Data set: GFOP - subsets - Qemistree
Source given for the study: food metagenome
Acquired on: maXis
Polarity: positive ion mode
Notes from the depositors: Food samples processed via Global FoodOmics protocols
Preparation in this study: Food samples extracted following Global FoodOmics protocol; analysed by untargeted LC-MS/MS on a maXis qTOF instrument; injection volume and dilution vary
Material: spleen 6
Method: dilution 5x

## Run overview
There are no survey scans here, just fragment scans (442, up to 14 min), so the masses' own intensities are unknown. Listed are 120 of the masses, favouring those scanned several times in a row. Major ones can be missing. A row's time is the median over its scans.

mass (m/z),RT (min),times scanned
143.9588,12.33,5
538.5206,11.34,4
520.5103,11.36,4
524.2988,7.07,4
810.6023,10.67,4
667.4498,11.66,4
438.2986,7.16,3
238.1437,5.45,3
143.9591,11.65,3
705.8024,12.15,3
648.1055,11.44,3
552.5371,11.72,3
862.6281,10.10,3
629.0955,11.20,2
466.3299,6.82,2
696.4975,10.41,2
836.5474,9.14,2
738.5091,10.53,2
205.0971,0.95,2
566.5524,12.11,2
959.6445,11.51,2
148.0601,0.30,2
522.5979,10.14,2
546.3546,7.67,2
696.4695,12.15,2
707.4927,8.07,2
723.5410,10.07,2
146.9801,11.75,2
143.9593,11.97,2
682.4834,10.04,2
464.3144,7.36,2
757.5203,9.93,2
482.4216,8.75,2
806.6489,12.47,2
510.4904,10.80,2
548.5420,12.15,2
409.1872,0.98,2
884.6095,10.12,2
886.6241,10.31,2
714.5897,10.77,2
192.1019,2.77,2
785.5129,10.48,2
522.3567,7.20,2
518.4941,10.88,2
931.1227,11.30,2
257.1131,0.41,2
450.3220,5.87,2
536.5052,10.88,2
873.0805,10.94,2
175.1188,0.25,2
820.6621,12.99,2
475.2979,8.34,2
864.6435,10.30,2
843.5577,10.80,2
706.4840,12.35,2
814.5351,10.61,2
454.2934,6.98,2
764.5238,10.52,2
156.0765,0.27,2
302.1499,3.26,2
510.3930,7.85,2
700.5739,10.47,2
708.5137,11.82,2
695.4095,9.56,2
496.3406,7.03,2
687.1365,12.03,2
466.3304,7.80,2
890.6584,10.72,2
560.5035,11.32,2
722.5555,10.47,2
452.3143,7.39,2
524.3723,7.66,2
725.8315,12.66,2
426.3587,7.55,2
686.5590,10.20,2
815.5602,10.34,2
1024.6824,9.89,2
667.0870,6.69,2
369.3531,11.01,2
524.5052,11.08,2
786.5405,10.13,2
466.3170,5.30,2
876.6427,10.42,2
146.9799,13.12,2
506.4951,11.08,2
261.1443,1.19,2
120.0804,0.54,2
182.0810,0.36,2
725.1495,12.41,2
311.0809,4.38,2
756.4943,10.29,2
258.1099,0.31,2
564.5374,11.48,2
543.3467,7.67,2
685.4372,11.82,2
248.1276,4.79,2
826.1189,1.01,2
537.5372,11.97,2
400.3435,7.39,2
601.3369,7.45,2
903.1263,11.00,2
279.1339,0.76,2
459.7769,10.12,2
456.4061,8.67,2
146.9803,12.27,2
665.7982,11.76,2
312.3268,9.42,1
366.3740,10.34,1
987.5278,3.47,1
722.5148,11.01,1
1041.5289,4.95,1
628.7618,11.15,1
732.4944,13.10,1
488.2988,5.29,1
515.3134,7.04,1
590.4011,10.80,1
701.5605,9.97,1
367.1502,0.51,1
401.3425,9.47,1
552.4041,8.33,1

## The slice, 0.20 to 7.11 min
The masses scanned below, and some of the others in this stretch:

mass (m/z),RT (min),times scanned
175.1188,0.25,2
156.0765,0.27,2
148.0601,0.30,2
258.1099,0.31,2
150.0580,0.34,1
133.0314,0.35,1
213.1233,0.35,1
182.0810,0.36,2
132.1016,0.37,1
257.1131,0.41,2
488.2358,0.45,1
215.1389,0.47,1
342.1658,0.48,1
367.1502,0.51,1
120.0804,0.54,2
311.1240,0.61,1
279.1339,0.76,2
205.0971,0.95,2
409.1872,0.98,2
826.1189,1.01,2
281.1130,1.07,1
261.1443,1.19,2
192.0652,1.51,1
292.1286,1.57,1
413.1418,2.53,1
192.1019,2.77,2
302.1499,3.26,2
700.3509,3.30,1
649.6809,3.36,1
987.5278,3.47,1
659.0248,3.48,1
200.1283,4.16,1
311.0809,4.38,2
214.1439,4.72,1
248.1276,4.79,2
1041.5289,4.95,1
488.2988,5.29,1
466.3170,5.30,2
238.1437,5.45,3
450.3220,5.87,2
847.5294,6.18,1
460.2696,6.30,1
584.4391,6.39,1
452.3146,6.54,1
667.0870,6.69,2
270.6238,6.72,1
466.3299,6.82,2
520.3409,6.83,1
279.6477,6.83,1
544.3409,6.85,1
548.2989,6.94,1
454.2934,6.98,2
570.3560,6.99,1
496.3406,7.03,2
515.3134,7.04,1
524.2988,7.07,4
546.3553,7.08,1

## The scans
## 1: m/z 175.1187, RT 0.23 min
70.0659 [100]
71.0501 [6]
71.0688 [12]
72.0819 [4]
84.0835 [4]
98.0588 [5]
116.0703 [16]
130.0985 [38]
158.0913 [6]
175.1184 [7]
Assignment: [M+H]+ of C6H14N4O2, probably Arginine, NC(N)=NCCCC(N)C(=O)O. Class: Carboxylic acids and derivatives.
Peak formulas, by exact mass:
  m/z 70.0659 C4H8N+
  m/z 71.0501 C4H7O+
  m/z 116.0703 C5H10NO2+ loss of CH5N3
  m/z 130.0985 C5H12N3O+ loss of CH3NO
  m/z 158.0913 C6H12N3O2+ loss of NH3
  m/z 175.1184 C6H15N4O2+ (precursor)
Possible structures for C6H14N4O2 [M+H]+ (probability):
  Arginine, NC(N)=NCCCC(N)C(=O)O 85%
  something else 15%

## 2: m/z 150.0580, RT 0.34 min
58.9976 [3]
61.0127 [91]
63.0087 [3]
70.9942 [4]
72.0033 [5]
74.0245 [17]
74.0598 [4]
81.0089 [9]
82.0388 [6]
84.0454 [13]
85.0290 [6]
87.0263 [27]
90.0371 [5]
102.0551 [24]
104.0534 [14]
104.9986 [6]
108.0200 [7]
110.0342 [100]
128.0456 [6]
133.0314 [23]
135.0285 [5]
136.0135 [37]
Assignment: The ion is C5H12NO2S+. Much of the strong signal is not assigned to this ion.

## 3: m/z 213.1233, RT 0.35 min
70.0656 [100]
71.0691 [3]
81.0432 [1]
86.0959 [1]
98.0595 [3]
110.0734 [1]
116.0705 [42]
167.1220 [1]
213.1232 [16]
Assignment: [M+H]+ of C10H16N2O3; probably Pro-Pro, O=C(O)C1CCCN1C(=O)C1CCCN1 or a near isomer.
Peak formulas, by exact mass:
  m/z 70.0656 C4H8N+
  m/z 116.0705 C5H10NO2+ loss of C5H7NO
  m/z 213.1232 C10H17N2O3+ (precursor)

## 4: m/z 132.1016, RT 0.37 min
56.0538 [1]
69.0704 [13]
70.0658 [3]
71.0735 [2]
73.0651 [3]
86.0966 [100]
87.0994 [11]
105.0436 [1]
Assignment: [M+H]+ of C6H13NO2; a weak lead is Leucine, CC(C)CC(N)C(=O)O or something close to it. Class: Carboxylic acids and derivatives.
Peak formulas, by exact mass:
  m/z 69.0704 C5H9+ loss of CH5NO2
  m/z 86.0966 C5H12N+ loss of CH2O2

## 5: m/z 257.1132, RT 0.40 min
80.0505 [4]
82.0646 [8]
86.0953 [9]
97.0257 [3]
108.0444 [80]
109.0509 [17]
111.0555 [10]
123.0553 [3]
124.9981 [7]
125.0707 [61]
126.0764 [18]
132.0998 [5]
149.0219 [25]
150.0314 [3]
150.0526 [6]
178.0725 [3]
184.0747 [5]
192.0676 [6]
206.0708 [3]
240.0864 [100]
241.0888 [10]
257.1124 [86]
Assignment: Tentatively 1-(beta-Ribofuranosyl)-1,4-dihydronicotinamide, NC(=O)C1=CN(C2OC(CO)C(O)C2O)C=CC1 (C11H16N2O5, [M+H]+).
Peak formulas, by exact mass:
  m/z 80.0505 C5H6N+
  m/z 82.0646 C5H8N+
  m/z 108.0444 C6H6NO+
  m/z 111.0555 C5H7N2O+
  m/z 124.9981 C4HN2O3+
  m/z 125.0707 C6H9N2O+
  m/z 240.0864 C11H14NO5+ loss of NH3
  m/z 257.1124 C11H17N2O5+ (precursor)
Possible structures for C11H16N2O5 [M+H]+ (probability):
  1-(beta-Ribofuranosyl)-1,4-dihydronicotinamide, NC(=O)C1=CN(C2OC(CO)C(O)C2O)C=CC1 56%
  NC(=O)C1=CN(C2(O)COC(CO)C2O)C=CC1 3%
  something else 41%

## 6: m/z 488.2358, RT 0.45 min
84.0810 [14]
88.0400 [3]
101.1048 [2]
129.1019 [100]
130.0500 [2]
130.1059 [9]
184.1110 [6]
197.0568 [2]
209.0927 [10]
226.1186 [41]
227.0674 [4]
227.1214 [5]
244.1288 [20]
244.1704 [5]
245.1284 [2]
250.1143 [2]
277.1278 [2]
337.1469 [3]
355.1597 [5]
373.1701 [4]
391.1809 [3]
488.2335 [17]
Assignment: [M+H]+ of C20H33N5O9; a weak lead is Ac-SDKP, CC(=O)NC(CO)C(=O)NC(CC(=O)O)C(=O)NC(CCCCN)C(=O)N1CCCC1C(=O)O or something close to it.
Peak formulas, by exact mass:
  m/z 84.0810 C5H10N+
  m/z 129.1019 C6H13N2O+
  m/z 184.1110 C13H14N+
  m/z 209.0927 C10H13N2O3+
  m/z 226.1186 C10H16N3O3+
  m/z 244.1288 C10H18N3O4+
  m/z 244.1704 C16H22NO+
  m/z 355.1597 C15H23N4O6+
  m/z 488.2335 C20H34N5O9+ (precursor)

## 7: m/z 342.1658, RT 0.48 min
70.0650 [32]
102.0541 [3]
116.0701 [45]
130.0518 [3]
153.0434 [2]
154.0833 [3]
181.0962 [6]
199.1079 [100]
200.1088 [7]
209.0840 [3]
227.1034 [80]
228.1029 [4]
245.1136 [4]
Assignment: [M+H]+ of C15H23N3O6; probably Pro-Glu-Pro, O=C(O)CCC(NC(=O)C1CCCN1)C(=O)N1CCCC1C(=O)O or a near isomer.
Peak formulas, by exact mass:
  m/z 70.0650 C4H8N+
  m/z 116.0701 C5H10NO2+
  m/z 181.0962 C9H13N2O2+
  m/z 199.1079 C9H15N2O3+
  m/z 227.1034 C10H15N2O4+
  m/z 245.1136 C10H17N2O5+ loss of C5H7NO

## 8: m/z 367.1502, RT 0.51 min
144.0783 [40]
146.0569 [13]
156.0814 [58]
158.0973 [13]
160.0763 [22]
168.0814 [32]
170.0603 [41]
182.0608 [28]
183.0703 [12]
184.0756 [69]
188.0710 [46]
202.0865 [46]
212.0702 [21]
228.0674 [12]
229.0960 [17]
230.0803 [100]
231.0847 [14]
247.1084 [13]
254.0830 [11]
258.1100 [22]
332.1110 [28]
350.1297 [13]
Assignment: Tentative formulas, best first: C17H23N2O7+, score 0.43. Precursor loses H2O + NH3 to 332.1110. Fragments with one fitting formula: 158.0973 C11H12N+, 156.0814 C11H10N+.

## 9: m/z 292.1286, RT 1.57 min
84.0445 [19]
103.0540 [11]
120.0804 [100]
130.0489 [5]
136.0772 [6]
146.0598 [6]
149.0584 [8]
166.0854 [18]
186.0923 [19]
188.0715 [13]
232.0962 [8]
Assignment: The ion is C14H18N3O4+. This scan alone may not settle the call.
Peak formulas, by exact mass:
  m/z 84.0445 C4H6NO+
  m/z 103.0540 C8H7+
  m/z 120.0804 C8H10N+
  m/z 130.0489 C5H8NO3+
  m/z 146.0598 C9H8NO+
  m/z 166.0854 C9H12NO2+
  m/z 186.0923 C12H12NO+
  m/z 188.0715 C11H10NO2+
  m/z 232.0962 C13H14NO3+ loss of CH4N2O

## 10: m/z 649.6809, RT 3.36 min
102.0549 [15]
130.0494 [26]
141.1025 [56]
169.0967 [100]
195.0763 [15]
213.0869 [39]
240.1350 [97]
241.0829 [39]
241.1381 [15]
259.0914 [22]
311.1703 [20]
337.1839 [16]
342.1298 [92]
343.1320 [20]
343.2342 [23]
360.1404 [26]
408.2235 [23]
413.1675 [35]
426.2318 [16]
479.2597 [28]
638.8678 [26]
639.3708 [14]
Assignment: Fragments with one fitting formula: 141.1025 C7H13N2O+, 130.0494 C5H8NO3+, 102.0549 C4H8NO2+.

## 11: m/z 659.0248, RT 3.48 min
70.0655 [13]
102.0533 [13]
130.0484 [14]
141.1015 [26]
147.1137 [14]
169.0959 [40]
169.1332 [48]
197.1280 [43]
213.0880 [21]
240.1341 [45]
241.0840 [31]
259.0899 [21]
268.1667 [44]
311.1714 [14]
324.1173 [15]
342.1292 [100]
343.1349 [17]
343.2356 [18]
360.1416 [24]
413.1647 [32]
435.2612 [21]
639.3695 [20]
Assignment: Fragments with one fitting formula: 70.0655 C4H8N+.

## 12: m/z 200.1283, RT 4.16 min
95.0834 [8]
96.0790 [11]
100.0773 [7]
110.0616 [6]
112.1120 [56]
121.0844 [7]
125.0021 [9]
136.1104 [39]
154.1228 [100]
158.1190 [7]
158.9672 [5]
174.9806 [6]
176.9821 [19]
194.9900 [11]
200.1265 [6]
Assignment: Tentative composition C10H18NO3+. This spectrum alone may not be enough to confirm it.
Peak formulas, by exact mass:
  m/z 112.1120 C7H14N+ loss of C3H4O3
  m/z 154.1228 C9H16NO+ loss of CH2O2
  m/z 200.1265 C10H18NO3+ (precursor)

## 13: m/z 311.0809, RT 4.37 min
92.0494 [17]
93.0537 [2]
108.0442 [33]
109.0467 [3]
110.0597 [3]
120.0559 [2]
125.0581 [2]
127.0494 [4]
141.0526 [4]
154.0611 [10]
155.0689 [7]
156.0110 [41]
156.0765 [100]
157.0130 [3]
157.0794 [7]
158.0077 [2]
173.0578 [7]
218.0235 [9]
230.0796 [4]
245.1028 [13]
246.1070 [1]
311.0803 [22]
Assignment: [M+H]+ of C12H14N4O4S, probably Sulfadimethoxine, COc1cc(NS(=O)(=O)c2ccc(N)cc2)nc(OC)n1.
Peak formulas, by exact mass:
  m/z 92.0494 C6H6N+
  m/z 108.0442 C6H6NO+
  m/z 154.0611 C6H8N3O2+
  m/z 156.0110 C6H6NO2S+
  m/z 156.0765 C6H10N3O2+
  m/z 218.0235 C6H8N3O4S+ loss of C6H7N
  m/z 245.1028 C12H13N4O2+ loss of H2O2S
  m/z 311.0803 C12H15N4O4S+ (precursor)
Possible structures for C12H14N4O4S [M+H]+ (probability):
  Sulfadimethoxine, COc1cc(NS(=O)(=O)c2ccc(N)cc2)nc(OC)n1 79%
  sulphamoprine, COc1cc(OC)nc(NS(=O)(=O)c2ccc(N)cc2)n1 9%
  Sulfadoxine, COc1ncnc(NS(=O)(=O)c2ccc(N)cc2)c1OC 5%
  something else 7%

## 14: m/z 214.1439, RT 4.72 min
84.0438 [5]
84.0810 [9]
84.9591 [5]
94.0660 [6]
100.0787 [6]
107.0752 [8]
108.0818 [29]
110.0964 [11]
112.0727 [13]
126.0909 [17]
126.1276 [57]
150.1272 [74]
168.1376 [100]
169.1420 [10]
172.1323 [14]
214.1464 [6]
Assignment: [M+H]+ of C11H19NO3; a weak lead is 4-methyl-2-[[(Z)-4-oxopent-2-en-2-yl]amino]pentanoic acid, CC(=O)C=C(C)NC(CC(C)C)C(=O)O or something close to it. Class: Carboxylic acids and derivatives.
Peak formulas, by exact mass:
  m/z 84.0438 C4H6NO+
  m/z 84.0810 C5H10N+
  m/z 94.0660 C6H8N+
  m/z 108.0818 C7H10N+
  m/z 110.0964 C7H12N+
  m/z 126.0909 C7H12NO+ loss of C4H8O2
  m/z 126.1276 C8H16N+ loss of C3H4O3
  m/z 150.1272 C10H16N+ loss of CH2O2 + H2O
  m/z 168.1376 C10H18NO+ loss of CH2O2
  m/z 172.1323 C9H18NO2+ loss of C2H2O

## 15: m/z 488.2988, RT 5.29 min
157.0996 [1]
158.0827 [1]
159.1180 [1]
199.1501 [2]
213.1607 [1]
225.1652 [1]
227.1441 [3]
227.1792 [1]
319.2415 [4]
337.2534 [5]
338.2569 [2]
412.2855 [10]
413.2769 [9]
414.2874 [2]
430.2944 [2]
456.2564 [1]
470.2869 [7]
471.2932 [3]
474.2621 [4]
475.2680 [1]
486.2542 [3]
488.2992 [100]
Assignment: [M+Na]+ of C26H43NO6, probably glycocholic acid, CC(CCC(=O)NCC(=O)O)C1CCC2C3C(O)CC4CC(O)CCC4(C)C3CC(O)C12C. Class: Steroids and steroid derivatives. Another ion of the same compound would help confirm this.
Peak formulas, by exact mass:
  m/z 227.1441 C16H19O+
  m/z 227.1792 C17H23+
  m/z 337.2534 C24H33O+
  m/z 412.2855 C26H38NO3+
  m/z 470.2869 C26H41NNaO5+ loss of H2O
  m/z 488.2992 C26H43NNaO6+ (precursor)

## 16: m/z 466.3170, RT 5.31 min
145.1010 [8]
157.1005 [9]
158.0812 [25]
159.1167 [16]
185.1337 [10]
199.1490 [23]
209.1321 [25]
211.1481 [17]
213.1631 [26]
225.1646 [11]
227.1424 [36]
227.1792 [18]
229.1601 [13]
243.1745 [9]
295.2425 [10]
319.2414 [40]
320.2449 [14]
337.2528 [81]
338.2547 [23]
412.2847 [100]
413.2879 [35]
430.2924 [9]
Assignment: Comes out with scan 15, and together they fit one molecule, C26H43NO6, as [M+Na]+ there and [M+H]+ here. glycocholic acid, C26H43NO6, [M+H]+, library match (level 2). SMILES CC(CCC(=O)NCC(=O)O)C1CCC2C3C(O)CC4CC(O)CCC4(C)C3CC(O)C12C.
Peak formulas, by exact mass:
  m/z 145.1010 C11H13+
  m/z 157.1005 C12H13+
  m/z 158.0812 C7H12NO3+
  m/z 159.1167 C12H15+
  m/z 199.1490 C15H19+
  m/z 209.1321 C16H17+
  m/z 211.1481 C16H19+
  m/z 213.1631 C16H21+
  m/z 225.1646 C17H21+
  m/z 227.1424 C16H19O+
  m/z 227.1792 C17H23+
  m/z 243.1745 C17H23O+
  m/z 319.2414 C24H31+
  m/z 337.2528 C24H33O+
  m/z 412.2847 C26H38NO3+ loss of 3 H2O

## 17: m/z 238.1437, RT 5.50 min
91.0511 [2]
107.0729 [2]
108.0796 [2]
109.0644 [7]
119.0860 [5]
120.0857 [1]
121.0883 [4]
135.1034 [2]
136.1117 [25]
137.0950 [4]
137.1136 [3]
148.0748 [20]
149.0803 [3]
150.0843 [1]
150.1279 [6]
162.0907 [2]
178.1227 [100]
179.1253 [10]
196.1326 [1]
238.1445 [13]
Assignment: Likely formula C13H19NO3 ([M+H]+, ion C13H20NO3+).
Peak formulas, by exact mass:
  m/z 109.0644 C7H9O+
  m/z 119.0860 C9H11+
  m/z 136.1117 C9H14N+
  m/z 137.0950 C9H13O+
  m/z 148.0748 C9H10NO+ loss of C4H10O2
  m/z 150.1279 C10H16N+ loss of C3H4O3
  m/z 178.1227 C11H16NO+ loss of C2H4O2
  m/z 238.1445 C13H20NO3+ (precursor)

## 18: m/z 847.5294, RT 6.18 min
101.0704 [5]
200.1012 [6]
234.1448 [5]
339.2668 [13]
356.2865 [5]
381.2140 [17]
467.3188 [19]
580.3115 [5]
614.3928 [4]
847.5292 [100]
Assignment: Tentative composition C42H71N8O10+.
Peak formulas, by exact mass:
  m/z 101.0704 C4H9N2O+
  m/z 200.1012 C6H12N6O2+•
  m/z 339.2668 C24H35O+
  m/z 847.5292 C42H71N8O10+ (precursor)
Possible structures for C42H70N8O10 [M+H]+ (probability):
  CCCCCCCCCCCCCC(=O)NCC(=O)NC(C)C(=O)NC(CCC(N)=O)C(=O)NC(Cc1ccccc1)C(=O)NC(CO)C(=O)NC(CCCCN)C(=O)O 42%
  something else 58%

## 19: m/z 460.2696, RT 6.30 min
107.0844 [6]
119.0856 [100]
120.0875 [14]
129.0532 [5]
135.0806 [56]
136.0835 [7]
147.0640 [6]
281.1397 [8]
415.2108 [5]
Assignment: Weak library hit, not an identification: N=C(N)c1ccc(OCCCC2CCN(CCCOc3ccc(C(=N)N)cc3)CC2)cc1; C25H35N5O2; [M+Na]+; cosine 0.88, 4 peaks. Fragments with one fitting formula: 119.0856 C9H11+.

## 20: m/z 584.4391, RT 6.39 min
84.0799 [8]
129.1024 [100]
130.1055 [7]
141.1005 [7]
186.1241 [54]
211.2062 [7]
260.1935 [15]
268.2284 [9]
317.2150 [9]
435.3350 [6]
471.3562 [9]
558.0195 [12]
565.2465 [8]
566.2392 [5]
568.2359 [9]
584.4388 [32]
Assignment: Likely formula C30H57N5O6 ([M+H]+, ion C30H58N5O6+).
Peak formulas, by exact mass:
  m/z 84.0799 C5H10N+
  m/z 129.1024 C6H13N2O+
  m/z 186.1241 C8H16N3O2+
  m/z 211.2062 C14H27O+
  m/z 268.2284 C16H30NO2+
  m/z 584.4388 C30H58N5O6+ (precursor)

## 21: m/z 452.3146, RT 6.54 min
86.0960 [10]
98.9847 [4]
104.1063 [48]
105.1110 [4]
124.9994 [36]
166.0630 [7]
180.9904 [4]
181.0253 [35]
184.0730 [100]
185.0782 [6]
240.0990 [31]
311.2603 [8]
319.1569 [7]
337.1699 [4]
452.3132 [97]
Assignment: Likely formula C22H46NO6P ([M+H]+, ion C22H47NO6P+).
Peak formulas, by exact mass:
  m/z 86.0960 C5H12N+
  m/z 104.1063 C5H14NO+
  m/z 124.9994 C2H6O4P+
  m/z 166.0630 C5H13NO3P+
  m/z 181.0253 C5H10O5P+
  m/z 184.0730 C5H15NO4P+
  m/z 240.0990 C8H19NO5P+
  m/z 452.3132 C22H47NO6P+ (precursor)

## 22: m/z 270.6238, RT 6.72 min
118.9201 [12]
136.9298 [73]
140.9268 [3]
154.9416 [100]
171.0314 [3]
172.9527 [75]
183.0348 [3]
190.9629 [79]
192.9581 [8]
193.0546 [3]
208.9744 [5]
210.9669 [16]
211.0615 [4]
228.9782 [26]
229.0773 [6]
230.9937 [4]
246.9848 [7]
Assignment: Likely inorganic or metal-containing ion.

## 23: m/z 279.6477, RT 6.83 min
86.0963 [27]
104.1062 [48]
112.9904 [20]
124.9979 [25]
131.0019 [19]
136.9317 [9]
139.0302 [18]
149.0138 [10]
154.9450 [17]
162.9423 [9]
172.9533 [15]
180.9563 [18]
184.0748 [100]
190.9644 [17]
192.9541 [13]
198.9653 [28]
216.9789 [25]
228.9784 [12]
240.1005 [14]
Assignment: Not annotated.

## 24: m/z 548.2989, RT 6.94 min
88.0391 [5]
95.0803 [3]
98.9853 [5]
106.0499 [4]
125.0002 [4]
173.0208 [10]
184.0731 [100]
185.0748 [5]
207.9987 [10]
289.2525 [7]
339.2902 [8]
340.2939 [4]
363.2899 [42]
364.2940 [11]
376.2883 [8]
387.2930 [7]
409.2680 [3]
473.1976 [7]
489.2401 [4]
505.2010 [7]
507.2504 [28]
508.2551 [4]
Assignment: Likely formula C26H46NO9P ([M+H]+, ion C26H47NO9P+).
Peak formulas, by exact mass:
  m/z 88.0391 C3H6NO2+
  m/z 106.0499 C3H8NO3+
  m/z 173.0208 C3H10O6P+
  m/z 184.0731 C5H15NO4P+
  m/z 289.2525 C20H33O+
  m/z 339.2902 C21H39O3+
  m/z 363.2899 C23H39O3+

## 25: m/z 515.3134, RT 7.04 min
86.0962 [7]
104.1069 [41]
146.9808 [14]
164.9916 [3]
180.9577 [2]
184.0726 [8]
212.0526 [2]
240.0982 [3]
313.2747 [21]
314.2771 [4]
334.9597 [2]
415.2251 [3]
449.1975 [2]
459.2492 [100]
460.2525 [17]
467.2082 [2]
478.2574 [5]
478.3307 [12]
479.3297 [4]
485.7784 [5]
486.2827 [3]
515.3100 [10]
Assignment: Precursor loses C4H8 to 459.2492. Fragments with one fitting formula: 104.1069 C5H14NO+, 86.0962 C5H12N+. Possible markers: 104.1069 (choline).

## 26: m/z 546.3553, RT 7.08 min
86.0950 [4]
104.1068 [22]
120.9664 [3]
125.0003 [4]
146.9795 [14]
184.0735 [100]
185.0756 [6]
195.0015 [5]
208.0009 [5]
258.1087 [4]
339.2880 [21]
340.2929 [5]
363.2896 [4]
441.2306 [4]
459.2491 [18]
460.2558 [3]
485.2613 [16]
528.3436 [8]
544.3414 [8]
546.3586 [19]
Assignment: Likely formula C28H52NO7P ([M+H]+, ion C28H53NO7P+).
Peak formulas, by exact mass:
  m/z 104.1068 C5H14NO+
  m/z 125.0003 C2H6O4P+
  m/z 184.0735 C5H15NO4P+
  m/z 208.0009 C5H7NO6P+
  m/z 258.1087 C8H21NO6P+
  m/z 339.2880 C21H39O3+
  m/z 363.2896 C23H39O3+
  m/z 459.2491 C23H40O7P+ loss of C5H13N
  m/z 528.3436 C28H51NO6P+ loss of H2O
  m/z 546.3586 C28H53NO7P+ (precursor)

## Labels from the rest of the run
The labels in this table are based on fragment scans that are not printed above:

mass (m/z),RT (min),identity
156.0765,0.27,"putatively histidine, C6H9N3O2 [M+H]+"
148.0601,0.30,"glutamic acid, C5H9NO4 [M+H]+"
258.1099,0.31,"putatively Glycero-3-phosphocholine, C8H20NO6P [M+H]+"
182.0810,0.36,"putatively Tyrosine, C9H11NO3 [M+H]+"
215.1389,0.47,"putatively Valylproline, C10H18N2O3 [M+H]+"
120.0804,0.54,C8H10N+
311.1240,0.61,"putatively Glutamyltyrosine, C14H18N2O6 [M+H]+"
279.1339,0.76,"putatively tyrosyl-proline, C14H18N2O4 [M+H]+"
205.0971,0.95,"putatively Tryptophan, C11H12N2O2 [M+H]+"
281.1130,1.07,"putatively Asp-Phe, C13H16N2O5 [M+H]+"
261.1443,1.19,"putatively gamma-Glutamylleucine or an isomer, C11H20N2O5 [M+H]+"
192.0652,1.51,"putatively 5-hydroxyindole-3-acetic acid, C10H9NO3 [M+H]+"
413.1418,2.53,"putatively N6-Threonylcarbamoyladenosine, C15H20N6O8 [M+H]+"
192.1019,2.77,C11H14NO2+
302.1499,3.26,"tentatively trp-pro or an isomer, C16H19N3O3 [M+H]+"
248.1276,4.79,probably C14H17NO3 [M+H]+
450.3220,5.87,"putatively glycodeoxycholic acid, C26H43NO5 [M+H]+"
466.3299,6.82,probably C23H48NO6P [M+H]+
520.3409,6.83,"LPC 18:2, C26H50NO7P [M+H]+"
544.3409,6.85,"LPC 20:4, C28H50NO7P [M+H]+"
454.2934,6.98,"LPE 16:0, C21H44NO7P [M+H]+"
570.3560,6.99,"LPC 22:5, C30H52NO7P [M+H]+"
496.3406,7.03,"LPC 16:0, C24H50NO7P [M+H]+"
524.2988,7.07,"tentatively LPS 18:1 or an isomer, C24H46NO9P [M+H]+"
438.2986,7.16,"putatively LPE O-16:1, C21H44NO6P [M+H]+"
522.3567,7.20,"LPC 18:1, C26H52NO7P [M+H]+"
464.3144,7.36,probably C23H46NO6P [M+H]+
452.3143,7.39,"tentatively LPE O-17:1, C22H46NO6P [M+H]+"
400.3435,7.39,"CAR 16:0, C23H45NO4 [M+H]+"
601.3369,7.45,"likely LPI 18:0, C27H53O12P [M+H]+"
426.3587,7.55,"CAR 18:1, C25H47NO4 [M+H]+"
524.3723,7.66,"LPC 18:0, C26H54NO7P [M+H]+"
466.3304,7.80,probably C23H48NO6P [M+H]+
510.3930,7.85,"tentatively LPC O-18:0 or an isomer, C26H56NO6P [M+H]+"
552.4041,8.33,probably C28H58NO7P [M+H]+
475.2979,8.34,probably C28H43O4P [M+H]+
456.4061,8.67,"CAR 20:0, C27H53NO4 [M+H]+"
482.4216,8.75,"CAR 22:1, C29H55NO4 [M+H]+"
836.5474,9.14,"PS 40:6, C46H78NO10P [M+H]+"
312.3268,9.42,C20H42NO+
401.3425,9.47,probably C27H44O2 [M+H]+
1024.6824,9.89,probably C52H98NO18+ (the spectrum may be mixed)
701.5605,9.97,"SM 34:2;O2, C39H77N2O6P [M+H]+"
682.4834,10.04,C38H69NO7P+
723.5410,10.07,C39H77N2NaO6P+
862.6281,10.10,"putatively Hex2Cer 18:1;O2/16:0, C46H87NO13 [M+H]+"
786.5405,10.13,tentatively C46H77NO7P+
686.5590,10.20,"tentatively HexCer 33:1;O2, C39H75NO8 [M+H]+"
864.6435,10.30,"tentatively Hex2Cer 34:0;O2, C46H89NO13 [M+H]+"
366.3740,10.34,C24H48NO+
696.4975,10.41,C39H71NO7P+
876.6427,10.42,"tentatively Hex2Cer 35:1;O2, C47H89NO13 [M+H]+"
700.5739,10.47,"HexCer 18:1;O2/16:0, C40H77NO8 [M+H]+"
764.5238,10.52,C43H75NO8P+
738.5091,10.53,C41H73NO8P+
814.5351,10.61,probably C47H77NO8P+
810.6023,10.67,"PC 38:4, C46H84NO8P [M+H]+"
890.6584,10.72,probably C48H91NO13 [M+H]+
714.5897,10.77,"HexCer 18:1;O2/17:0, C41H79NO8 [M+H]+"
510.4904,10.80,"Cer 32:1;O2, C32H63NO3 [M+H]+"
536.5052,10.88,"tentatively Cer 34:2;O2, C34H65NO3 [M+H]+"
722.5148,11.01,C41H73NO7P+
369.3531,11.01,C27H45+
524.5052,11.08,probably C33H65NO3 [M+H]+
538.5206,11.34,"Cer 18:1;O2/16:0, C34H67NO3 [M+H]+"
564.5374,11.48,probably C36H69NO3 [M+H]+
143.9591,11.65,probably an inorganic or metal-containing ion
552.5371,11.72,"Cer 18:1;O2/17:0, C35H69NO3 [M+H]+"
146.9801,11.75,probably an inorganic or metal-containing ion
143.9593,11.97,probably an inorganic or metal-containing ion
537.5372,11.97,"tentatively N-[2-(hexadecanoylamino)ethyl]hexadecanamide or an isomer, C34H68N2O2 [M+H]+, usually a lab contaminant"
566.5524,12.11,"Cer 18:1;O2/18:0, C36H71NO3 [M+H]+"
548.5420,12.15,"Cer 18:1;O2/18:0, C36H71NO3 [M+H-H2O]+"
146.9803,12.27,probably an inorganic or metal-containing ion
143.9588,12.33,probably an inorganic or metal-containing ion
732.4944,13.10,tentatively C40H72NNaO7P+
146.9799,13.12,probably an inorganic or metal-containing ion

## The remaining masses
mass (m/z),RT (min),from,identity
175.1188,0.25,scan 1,"likely Arginine, C6H14N4O2 [M+H]+"
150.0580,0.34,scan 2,probably C5H12NO2S+ (the spectrum may be mixed)
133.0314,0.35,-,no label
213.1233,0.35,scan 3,"likely Pro-Pro or an isomer, C10H16N2O3 [M+H]+"
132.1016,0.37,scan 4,"tentatively Leucine or an isomer, C6H13NO2 [M+H]+"
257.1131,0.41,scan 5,"tentatively 1-(beta-Ribofuranosyl)-1,4-dihydronicotinamide, C11H16N2O5 [M+H]+"
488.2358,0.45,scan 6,"tentatively Ac-SDKP or an isomer, C20H33N5O9 [M+H]+"
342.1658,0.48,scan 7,"likely Pro-Glu-Pro or an isomer, C15H23N3O6 [M+H]+"
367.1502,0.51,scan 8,no label
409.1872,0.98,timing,probably [2M+H]+ of the molecule that gives 205.0971 (putatively Tryptophan)
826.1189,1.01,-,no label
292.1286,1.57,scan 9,probably C14H18N3O4+
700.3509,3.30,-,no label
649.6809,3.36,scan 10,no label
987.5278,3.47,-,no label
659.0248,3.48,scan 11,no label
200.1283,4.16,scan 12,tentatively C10H18NO3+
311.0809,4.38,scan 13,"likely Sulfadimethoxine, C12H14N4O4S [M+H]+, often an added standard"
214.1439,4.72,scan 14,"tentatively 4-methyl-2-[[(Z)-4-oxopent-2-en-2-yl]amino]pentanoic acid or an isomer, C11H19NO3 [M+H]+"
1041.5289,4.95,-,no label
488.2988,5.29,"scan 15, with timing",probably [M+Na]+ of the molecule that gives 466.3170 (putatively glycocholic acid)
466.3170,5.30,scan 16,"putatively glycocholic acid, C26H43NO6 [M+H]+"
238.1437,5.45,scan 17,probably C13H19NO3 [M+H]+
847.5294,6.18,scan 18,tentatively C42H71N8O10+
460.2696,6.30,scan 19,no label
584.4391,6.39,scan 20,probably C30H57N5O6 [M+H]+
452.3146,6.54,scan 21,probably C22H46NO6P [M+H]+
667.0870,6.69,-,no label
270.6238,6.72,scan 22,probably an inorganic or metal-containing ion
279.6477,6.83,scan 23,no label
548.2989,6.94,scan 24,probably C26H46NO9P [M+H]+
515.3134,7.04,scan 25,no label
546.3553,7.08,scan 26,probably C28H52NO7P [M+H]+
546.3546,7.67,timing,probably [M+Na]+ of the molecule that gives 524.3723 (LPC 18:0)
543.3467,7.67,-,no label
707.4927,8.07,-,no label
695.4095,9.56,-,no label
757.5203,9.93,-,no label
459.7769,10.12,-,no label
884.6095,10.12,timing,probably [M+Na]+ of the molecule that gives 862.6281 (putatively Hex2Cer 18:1;O2/16:0)
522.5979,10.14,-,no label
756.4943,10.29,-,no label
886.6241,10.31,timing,probably [M+Na]+ of the molecule that gives 864.6435 (tentatively Hex2Cer 34:0;O2)
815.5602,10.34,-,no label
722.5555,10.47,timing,probably [M+Na]+ of the molecule that gives 700.5739 (HexCer 18:1;O2/16:0)
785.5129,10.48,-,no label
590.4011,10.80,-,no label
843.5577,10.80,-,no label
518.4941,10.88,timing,probably [M+H-H2O]+ of the molecule that gives 536.5052 (tentatively Cer 34:2;O2)
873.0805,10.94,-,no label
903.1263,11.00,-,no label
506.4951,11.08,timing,probably [M+H-H2O]+ of the molecule that gives 524.5052 (C33H65NO3)
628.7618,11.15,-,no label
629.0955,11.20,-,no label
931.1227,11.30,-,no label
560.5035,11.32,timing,probably [M+Na]+ of the molecule that gives 538.5206 (Cer 18:1;O2/16:0)
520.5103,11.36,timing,probably [M+H-H2O]+ of the molecule that gives 538.5206 (Cer 18:1;O2/16:0)
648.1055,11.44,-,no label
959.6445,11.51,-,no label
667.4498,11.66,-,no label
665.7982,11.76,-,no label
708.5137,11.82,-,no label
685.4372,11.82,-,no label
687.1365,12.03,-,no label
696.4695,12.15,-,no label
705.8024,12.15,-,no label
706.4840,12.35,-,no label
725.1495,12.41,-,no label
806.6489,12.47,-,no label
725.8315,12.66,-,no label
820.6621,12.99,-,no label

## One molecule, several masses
- At 0.95 min, 2 masses probably come from one molecule, putatively Tryptophan (C11H12N2O2): 205.0971 [M+H]+ and 409.1872 [2M+H]+.
- At 5.30 min, 2 masses probably come from one molecule, putatively glycocholic acid (C26H43NO6): 466.3170 [M+H]+ and 488.2988 [M+Na]+.
- At 7.66 min, 2 masses probably come from one molecule, LPC 18:0 (C26H54NO7P): 524.3723 [M+H]+ and 546.3546 [M+Na]+.
- At 10.10 min, 2 masses probably come from one molecule, putatively Hex2Cer 18:1;O2/16:0 (C46H87NO13): 862.6281 [M+H]+ and 884.6095 [M+Na]+.
- At 10.30 min, 2 masses probably come from one molecule, tentatively Hex2Cer 34:0;O2 (C46H89NO13): 864.6435 [M+H]+ and 886.6241 [M+Na]+.
- At 10.47 min, 2 masses probably come from one molecule, HexCer 18:1;O2/16:0 (C40H77NO8): 700.5739 [M+H]+ and 722.5555 [M+Na]+.
- At 10.88 min, 2 masses probably come from one molecule, tentatively Cer 34:2;O2 (C34H65NO3): 536.5052 [M+H]+ and 518.4941 [M+H-H2O]+.
- At 11.08 min, 2 masses probably come from one molecule, C33H65NO3: 524.5052 [M+H]+ and 506.4951 [M+H-H2O]+.
- At 11.34 min, 3 masses probably come from one molecule, Cer 18:1;O2/16:0 (C34H67NO3): 538.5206 [M+H]+, 560.5035 [M+Na]+ and 520.5103 [M+H-H2O]+.